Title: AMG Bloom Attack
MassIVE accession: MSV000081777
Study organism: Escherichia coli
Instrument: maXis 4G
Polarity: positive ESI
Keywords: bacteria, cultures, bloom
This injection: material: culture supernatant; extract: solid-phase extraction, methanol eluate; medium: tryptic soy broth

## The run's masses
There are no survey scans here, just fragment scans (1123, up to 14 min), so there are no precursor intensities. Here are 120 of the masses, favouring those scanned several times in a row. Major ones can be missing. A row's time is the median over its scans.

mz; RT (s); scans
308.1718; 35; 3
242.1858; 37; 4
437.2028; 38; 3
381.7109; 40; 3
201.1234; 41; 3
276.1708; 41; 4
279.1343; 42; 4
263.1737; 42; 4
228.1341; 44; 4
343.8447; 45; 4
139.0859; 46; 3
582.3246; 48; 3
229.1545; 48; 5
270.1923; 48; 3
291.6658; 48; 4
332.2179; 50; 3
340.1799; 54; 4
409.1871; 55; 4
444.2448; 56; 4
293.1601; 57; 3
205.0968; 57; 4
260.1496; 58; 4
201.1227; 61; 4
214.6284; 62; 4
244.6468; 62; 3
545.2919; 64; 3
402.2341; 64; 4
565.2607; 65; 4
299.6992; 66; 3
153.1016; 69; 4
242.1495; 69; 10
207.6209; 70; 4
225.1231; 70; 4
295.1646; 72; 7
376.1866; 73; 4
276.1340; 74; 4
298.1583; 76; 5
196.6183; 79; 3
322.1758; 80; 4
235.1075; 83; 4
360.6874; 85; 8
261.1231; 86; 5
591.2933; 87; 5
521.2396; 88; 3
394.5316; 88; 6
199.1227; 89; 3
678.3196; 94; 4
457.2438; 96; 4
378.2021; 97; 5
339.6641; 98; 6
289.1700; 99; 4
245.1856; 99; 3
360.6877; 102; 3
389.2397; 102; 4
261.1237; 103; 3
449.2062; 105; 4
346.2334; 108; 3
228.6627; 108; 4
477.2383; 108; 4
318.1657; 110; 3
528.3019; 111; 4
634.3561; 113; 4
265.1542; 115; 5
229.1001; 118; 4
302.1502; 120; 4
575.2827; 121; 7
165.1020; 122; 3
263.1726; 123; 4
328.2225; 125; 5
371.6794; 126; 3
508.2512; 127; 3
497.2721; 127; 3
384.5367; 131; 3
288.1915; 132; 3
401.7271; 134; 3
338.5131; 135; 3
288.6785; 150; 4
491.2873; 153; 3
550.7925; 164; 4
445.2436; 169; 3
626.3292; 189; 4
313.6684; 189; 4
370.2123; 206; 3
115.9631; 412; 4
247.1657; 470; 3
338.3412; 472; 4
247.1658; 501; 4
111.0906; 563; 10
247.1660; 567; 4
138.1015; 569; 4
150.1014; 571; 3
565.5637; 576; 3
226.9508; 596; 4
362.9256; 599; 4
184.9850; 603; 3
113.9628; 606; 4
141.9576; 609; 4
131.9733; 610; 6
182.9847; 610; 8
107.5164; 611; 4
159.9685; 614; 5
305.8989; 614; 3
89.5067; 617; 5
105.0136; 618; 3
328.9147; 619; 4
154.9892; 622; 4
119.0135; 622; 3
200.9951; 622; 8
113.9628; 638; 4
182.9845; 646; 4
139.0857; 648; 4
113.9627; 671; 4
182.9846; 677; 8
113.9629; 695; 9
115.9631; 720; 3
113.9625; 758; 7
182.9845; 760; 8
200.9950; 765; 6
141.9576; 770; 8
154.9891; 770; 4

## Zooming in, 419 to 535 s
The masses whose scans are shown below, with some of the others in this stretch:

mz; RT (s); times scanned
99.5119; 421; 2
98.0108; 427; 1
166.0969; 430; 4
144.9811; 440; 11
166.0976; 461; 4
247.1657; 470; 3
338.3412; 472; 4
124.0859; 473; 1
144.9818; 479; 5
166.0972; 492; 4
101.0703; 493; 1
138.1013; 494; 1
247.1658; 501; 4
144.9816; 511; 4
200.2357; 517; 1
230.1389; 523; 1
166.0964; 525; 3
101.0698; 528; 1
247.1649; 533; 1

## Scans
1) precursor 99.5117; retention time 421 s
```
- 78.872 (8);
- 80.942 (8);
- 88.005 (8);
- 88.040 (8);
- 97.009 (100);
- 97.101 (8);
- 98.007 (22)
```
Unknown.

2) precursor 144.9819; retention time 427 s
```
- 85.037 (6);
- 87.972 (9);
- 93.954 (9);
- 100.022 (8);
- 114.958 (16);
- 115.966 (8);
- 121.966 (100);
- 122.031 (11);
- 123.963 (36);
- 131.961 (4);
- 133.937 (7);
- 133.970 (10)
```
Likely inorganic or metal-containing ion. Confidence 0.80.

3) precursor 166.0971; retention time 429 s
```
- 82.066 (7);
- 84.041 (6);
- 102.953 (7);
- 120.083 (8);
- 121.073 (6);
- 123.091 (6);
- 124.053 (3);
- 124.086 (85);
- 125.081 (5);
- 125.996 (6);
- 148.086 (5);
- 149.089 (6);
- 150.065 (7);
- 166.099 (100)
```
C8H12N3O+; most likely C8H11N3O as [M+H]+. No structure assigned. Confidence 0.70.
Peak formulas, by exact mass:
m/z 82.066 C5H8N+ (loss of C3H4N2O)
m/z 123.091 C7H11N2+ (loss of HNCO)
m/z 124.086 C6H10N3+ (loss of C2H2O)
m/z 148.086 C8H10N3+ (loss of H2O)
m/z 150.065 C7H8N3O+ (loss of CH4)
m/z 166.099 C8H12N3O+ precursor
Structure candidates for C8H11N3O [M+H]+, most likely first:
CC(=O)Nc1nc(N)ccc1C (in silico), p=4%
CC(=O)Nc1ccc(C)c(N)n1 (in silico), p=3%
CC(=O)Nc1cc(C)cc(N)n1 (in silico), p=3%
something else, p=90%

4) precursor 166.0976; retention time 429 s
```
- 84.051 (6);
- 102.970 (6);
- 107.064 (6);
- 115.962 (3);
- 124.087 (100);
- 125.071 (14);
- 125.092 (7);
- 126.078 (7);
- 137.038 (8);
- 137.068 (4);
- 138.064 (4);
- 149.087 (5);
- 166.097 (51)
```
C8H12N3O+; most likely C8H11N3O as [M+H]+. No structure assigned. Confidence 0.92. Class: Organonitrogen compounds. This scan alone may not settle the call.
Peak formulas, by exact mass:
m/z 124.087 C6H10N3+ (loss of C2H2O)
m/z 125.071 C6H9N2O+ (loss of C2H3N)
m/z 166.097 C8H12N3O+ precursor

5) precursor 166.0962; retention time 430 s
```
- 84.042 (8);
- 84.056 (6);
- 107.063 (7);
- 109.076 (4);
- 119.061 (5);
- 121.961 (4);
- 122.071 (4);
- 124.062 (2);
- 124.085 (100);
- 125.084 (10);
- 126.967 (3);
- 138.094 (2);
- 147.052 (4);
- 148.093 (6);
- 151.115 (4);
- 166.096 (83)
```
Best ion formula, uncertain: C8H12N3O+. This scan alone may not settle the call. Confidence 0.62.
Peak formulas, by exact mass:
m/z 84.056 C3H6N3+ (loss of C5H6O)
m/z 109.076 C6H9N2+ (loss of C2H3NO)
m/z 119.061 C7H7N2+ (loss of CH5NO)
m/z 122.071 C6H8N3+ (loss of C2H4O)
m/z 124.085 C6H10N3+ (loss of C2H2O)
m/z 166.096 C8H12N3O+ precursor
Structure candidates for C8H11N3O [M+H]+, most likely first:
N-(2,5-dimethylpyrimidin-4-yl)acetamide, CC(=O)Nc1nc(C)ncc1C (in silico), p=4%
N-(2,6-dimethylpyrimidin-4-yl)acetamide, CC(=O)Nc1cc(C)nc(C)n1 (in silico), p=3%
N-(4,6-dimethylpyrimidin-2-yl)acetamide, CC(=O)Nc1nc(C)cc(C)n1, p=3%
something else, p=90%

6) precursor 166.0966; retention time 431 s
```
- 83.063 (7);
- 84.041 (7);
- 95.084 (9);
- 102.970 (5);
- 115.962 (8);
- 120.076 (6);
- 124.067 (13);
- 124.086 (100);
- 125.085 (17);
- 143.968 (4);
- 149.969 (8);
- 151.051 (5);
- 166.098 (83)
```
C8H12N3O+; most likely C8H11N3O as [M+H]+. No structure assigned. This scan alone may not settle the call. Confidence 0.78.
Peak formulas, by exact mass:
m/z 95.084 C7H11+ (loss of CHN3O)
m/z 124.086 C6H10N3+ (loss of C2H2O)
m/z 166.098 C8H12N3O+ precursor
Structure candidates for C8H11N3O [M+H]+, most likely first:
N-(2,5-dimethylpyrimidin-4-yl)acetamide, CC(=O)Nc1nc(C)ncc1C (in silico), p=7%
CC(=O)Nc1cnc(C)nc1C (in silico), p=3%
CC(=O)Nc1nc(C)cnc1C (in silico), p=3%
something else, p=87%

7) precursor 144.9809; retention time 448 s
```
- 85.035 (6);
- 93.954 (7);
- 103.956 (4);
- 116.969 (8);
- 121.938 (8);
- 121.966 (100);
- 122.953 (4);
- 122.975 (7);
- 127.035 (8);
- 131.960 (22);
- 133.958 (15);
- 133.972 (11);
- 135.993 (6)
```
Likely inorganic or metal-containing ion. Confidence 0.80.

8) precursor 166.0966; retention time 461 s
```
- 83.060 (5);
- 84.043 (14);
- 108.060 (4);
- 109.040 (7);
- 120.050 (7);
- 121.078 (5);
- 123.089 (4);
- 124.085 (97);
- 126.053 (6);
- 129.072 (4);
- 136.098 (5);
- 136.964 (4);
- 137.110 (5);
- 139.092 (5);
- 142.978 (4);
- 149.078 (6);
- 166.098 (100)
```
C8H12N3O+; most likely C8H11N3O as [M+H]+. No structure assigned. This scan alone may not settle the call. Confidence 0.90.
Peak formulas, by exact mass:
m/z 83.060 C4H7N2+ (loss of C4H5NO)
m/z 84.043 C4H6NO+ (loss of C4H6N2)
m/z 109.040 C5H5N2O+ (loss of C3H7N)
m/z 124.085 C6H10N3+ (loss of C2H2O)
m/z 166.098 C8H12N3O+ precursor
Structure candidates for C8H11N3O [M+H]+, most likely first:
CC(=O)Nc1cnc(C)nc1C (in silico), p=7%
N-(2,5-dimethylpyrimidin-4-yl)acetamide, CC(=O)Nc1nc(C)ncc1C (in silico), p=6%
N-(4,6-dimethylpyrimidin-2-yl)acetamide, CC(=O)Nc1nc(C)cc(C)n1, p=5%
1-(4,6-dimethyl-1,3,5-triazin-2-yl)propan-2-one, CC(=O)Cc1nc(C)nc(C)n1, p=5%
something else, p=77%

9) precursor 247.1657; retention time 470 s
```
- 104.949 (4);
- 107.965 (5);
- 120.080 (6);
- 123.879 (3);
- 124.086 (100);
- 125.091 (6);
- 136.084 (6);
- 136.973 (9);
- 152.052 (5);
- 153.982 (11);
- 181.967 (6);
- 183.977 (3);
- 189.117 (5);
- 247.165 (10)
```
Best ion formula, uncertain: C12H19N6+. This scan alone may not settle the call. Confidence 0.78.
Peak formulas, by exact mass:
m/z 120.080 C8H10N+
m/z 124.086 C6H10N3+
m/z 247.165 C12H19N6+ precursor

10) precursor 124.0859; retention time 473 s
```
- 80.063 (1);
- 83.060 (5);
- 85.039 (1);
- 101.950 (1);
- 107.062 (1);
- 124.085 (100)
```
Best ion formula, uncertain: C6H10N3+. Confidence 0.54.
Peak formulas, by exact mass:
m/z 83.060 C4H7N2+ (loss of C2H3N)
m/z 124.085 C6H10N3+ precursor

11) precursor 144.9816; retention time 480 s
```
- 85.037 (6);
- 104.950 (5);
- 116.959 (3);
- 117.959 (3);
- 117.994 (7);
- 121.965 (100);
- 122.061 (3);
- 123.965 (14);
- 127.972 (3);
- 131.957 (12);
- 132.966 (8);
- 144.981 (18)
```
Likely inorganic or metal-containing ion. Confidence 0.80.

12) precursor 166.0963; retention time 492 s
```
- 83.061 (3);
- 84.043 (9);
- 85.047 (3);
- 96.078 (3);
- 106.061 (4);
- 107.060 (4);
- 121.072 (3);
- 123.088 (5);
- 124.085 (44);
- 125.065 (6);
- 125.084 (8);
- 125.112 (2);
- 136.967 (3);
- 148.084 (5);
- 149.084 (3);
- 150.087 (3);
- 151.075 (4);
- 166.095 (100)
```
C8H12N3O+; most likely C8H11N3O as [M+H]+. No structure assigned. This scan alone may not settle the call. Confidence 0.84.
Peak formulas, by exact mass:
m/z 83.061 C4H7N2+ (loss of C4H5NO)
m/z 84.043 C4H6NO+ (loss of C4H6N2)
m/z 107.060 C6H7N2+ (loss of C2H5NO)
m/z 124.085 C6H10N3+ (loss of C2H2O)
m/z 166.095 C8H12N3O+ precursor
Structure candidates for C8H11N3O [M+H]+, most likely first:
N-(2,5-dimethylpyrimidin-4-yl)acetamide, CC(=O)Nc1nc(C)ncc1C (in silico), p=8%
CC(=O)Nc1cnc(C)nc1C (in silico), p=4%
CC(=O)Nc1nc(C)cnc1C (in silico), p=3%
something else, p=85%

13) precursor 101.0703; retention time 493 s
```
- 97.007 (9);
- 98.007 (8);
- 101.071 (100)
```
Best ion formula, uncertain: C4H9N2O+. This scan alone may not settle the call.

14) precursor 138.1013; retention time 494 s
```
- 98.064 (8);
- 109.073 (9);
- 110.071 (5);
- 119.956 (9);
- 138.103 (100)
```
Best ion formula, uncertain: C7H12N3+. This scan alone may not settle the call.

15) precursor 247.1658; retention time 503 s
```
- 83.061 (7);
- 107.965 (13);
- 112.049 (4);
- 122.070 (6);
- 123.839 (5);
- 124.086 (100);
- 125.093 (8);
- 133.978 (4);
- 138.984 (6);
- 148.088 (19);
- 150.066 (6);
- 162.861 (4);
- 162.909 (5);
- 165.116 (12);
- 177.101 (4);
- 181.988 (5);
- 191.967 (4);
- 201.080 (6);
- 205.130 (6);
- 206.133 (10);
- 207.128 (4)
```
Ion formula C12H19N6+; adduct and structure open. This scan alone may not settle the call. Confidence 0.93.
Peak formulas, by exact mass:
m/z 83.061 C4H7N2+
m/z 122.070 C6H8N3+
m/z 124.086 C6H10N3+

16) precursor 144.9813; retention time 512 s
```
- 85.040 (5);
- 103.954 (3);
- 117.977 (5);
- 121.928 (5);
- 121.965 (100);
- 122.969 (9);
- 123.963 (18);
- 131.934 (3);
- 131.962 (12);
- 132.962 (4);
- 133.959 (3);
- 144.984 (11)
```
Likely inorganic or metal-containing ion. Confidence 0.80.

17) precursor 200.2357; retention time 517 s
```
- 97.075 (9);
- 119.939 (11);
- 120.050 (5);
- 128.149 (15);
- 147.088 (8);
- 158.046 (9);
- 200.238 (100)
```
Best ion formula, uncertain: C13H30N+. This scan alone may not settle the call.

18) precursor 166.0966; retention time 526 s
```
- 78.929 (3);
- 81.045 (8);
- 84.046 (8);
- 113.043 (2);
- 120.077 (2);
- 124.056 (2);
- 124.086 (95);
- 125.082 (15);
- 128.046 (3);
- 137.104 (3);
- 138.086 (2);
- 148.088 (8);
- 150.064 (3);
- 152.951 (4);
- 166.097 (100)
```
C8H12N3O+; most likely C8H11N3O as [M+H]+. No structure assigned. Confidence 0.85.
Peak formulas, by exact mass:
m/z 81.045 C4H5N2+ (loss of C4H7NO)
m/z 124.086 C6H10N3+ (loss of C2H2O)
m/z 148.088 C8H10N3+ (loss of H2O)
m/z 166.097 C8H12N3O+ precursor
Structure candidates for C8H11N3O [M+H]+, most likely first:
CC(=O)Nc1ccc(C)c(N)n1 (in silico), p=8%
CC(=O)Nc1cc(C)cc(N)n1 (in silico), p=4%
CC(=O)Nc1nc(N)ccc1C (in silico), p=3%
something else, p=85%

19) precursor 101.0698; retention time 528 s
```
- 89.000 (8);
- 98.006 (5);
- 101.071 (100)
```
Best ion formula, uncertain: C4H9N2O+. This scan alone may not settle the call.

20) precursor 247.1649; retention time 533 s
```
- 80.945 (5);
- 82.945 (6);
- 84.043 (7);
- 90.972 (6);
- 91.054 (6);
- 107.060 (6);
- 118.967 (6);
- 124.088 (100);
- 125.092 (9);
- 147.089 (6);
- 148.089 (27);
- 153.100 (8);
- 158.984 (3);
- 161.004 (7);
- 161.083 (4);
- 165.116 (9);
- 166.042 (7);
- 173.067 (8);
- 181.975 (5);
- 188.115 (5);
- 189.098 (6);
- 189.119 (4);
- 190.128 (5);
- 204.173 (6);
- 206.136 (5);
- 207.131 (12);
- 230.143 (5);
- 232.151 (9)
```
Best ion formula, uncertain: C12H19N6+. This scan alone may not settle the call. Confidence 0.90.
Peak formulas, by exact mass:
m/z 91.054 C7H7+
m/z 107.060 C6H7N2+
m/z 124.088 C6H10N3+
m/z 147.089 C9H11N2+
m/z 188.115 C11H14N3+ (loss of CH5N3)

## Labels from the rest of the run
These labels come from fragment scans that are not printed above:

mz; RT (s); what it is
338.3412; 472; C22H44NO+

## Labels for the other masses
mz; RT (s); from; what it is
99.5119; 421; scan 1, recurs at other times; unknown (perhaps background, or a peak's tail)
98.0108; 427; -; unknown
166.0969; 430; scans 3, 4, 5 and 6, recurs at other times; probably C8H11N3O [M+H]+ (perhaps background, or a peak's tail)
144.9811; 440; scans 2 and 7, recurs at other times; probably an inorganic or metal-containing ion (perhaps background, or a peak's tail)
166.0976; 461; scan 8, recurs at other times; probably C8H11N3O [M+H]+ (perhaps background, or a peak's tail)
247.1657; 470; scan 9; tentatively C12H19N6+
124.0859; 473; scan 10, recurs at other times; tentatively C6H10N3+ (perhaps background, or a peak's tail)
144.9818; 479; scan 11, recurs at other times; probably an inorganic or metal-containing ion (perhaps background, or a peak's tail)
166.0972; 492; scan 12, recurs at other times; probably C8H11N3O [M+H]+ (perhaps background, or a peak's tail)
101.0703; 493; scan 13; tentatively C4H9N2O+
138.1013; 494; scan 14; tentatively C7H12N3+
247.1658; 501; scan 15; probably C12H19N6+
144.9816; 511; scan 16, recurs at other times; probably an inorganic or metal-containing ion (perhaps background, or a peak's tail)
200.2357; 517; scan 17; tentatively C13H30N+
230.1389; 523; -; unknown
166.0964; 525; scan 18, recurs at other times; probably C8H11N3O [M+H]+ (perhaps background, or a peak's tail)
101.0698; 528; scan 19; tentatively C4H9N2O+
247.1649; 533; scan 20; tentatively C12H19N6+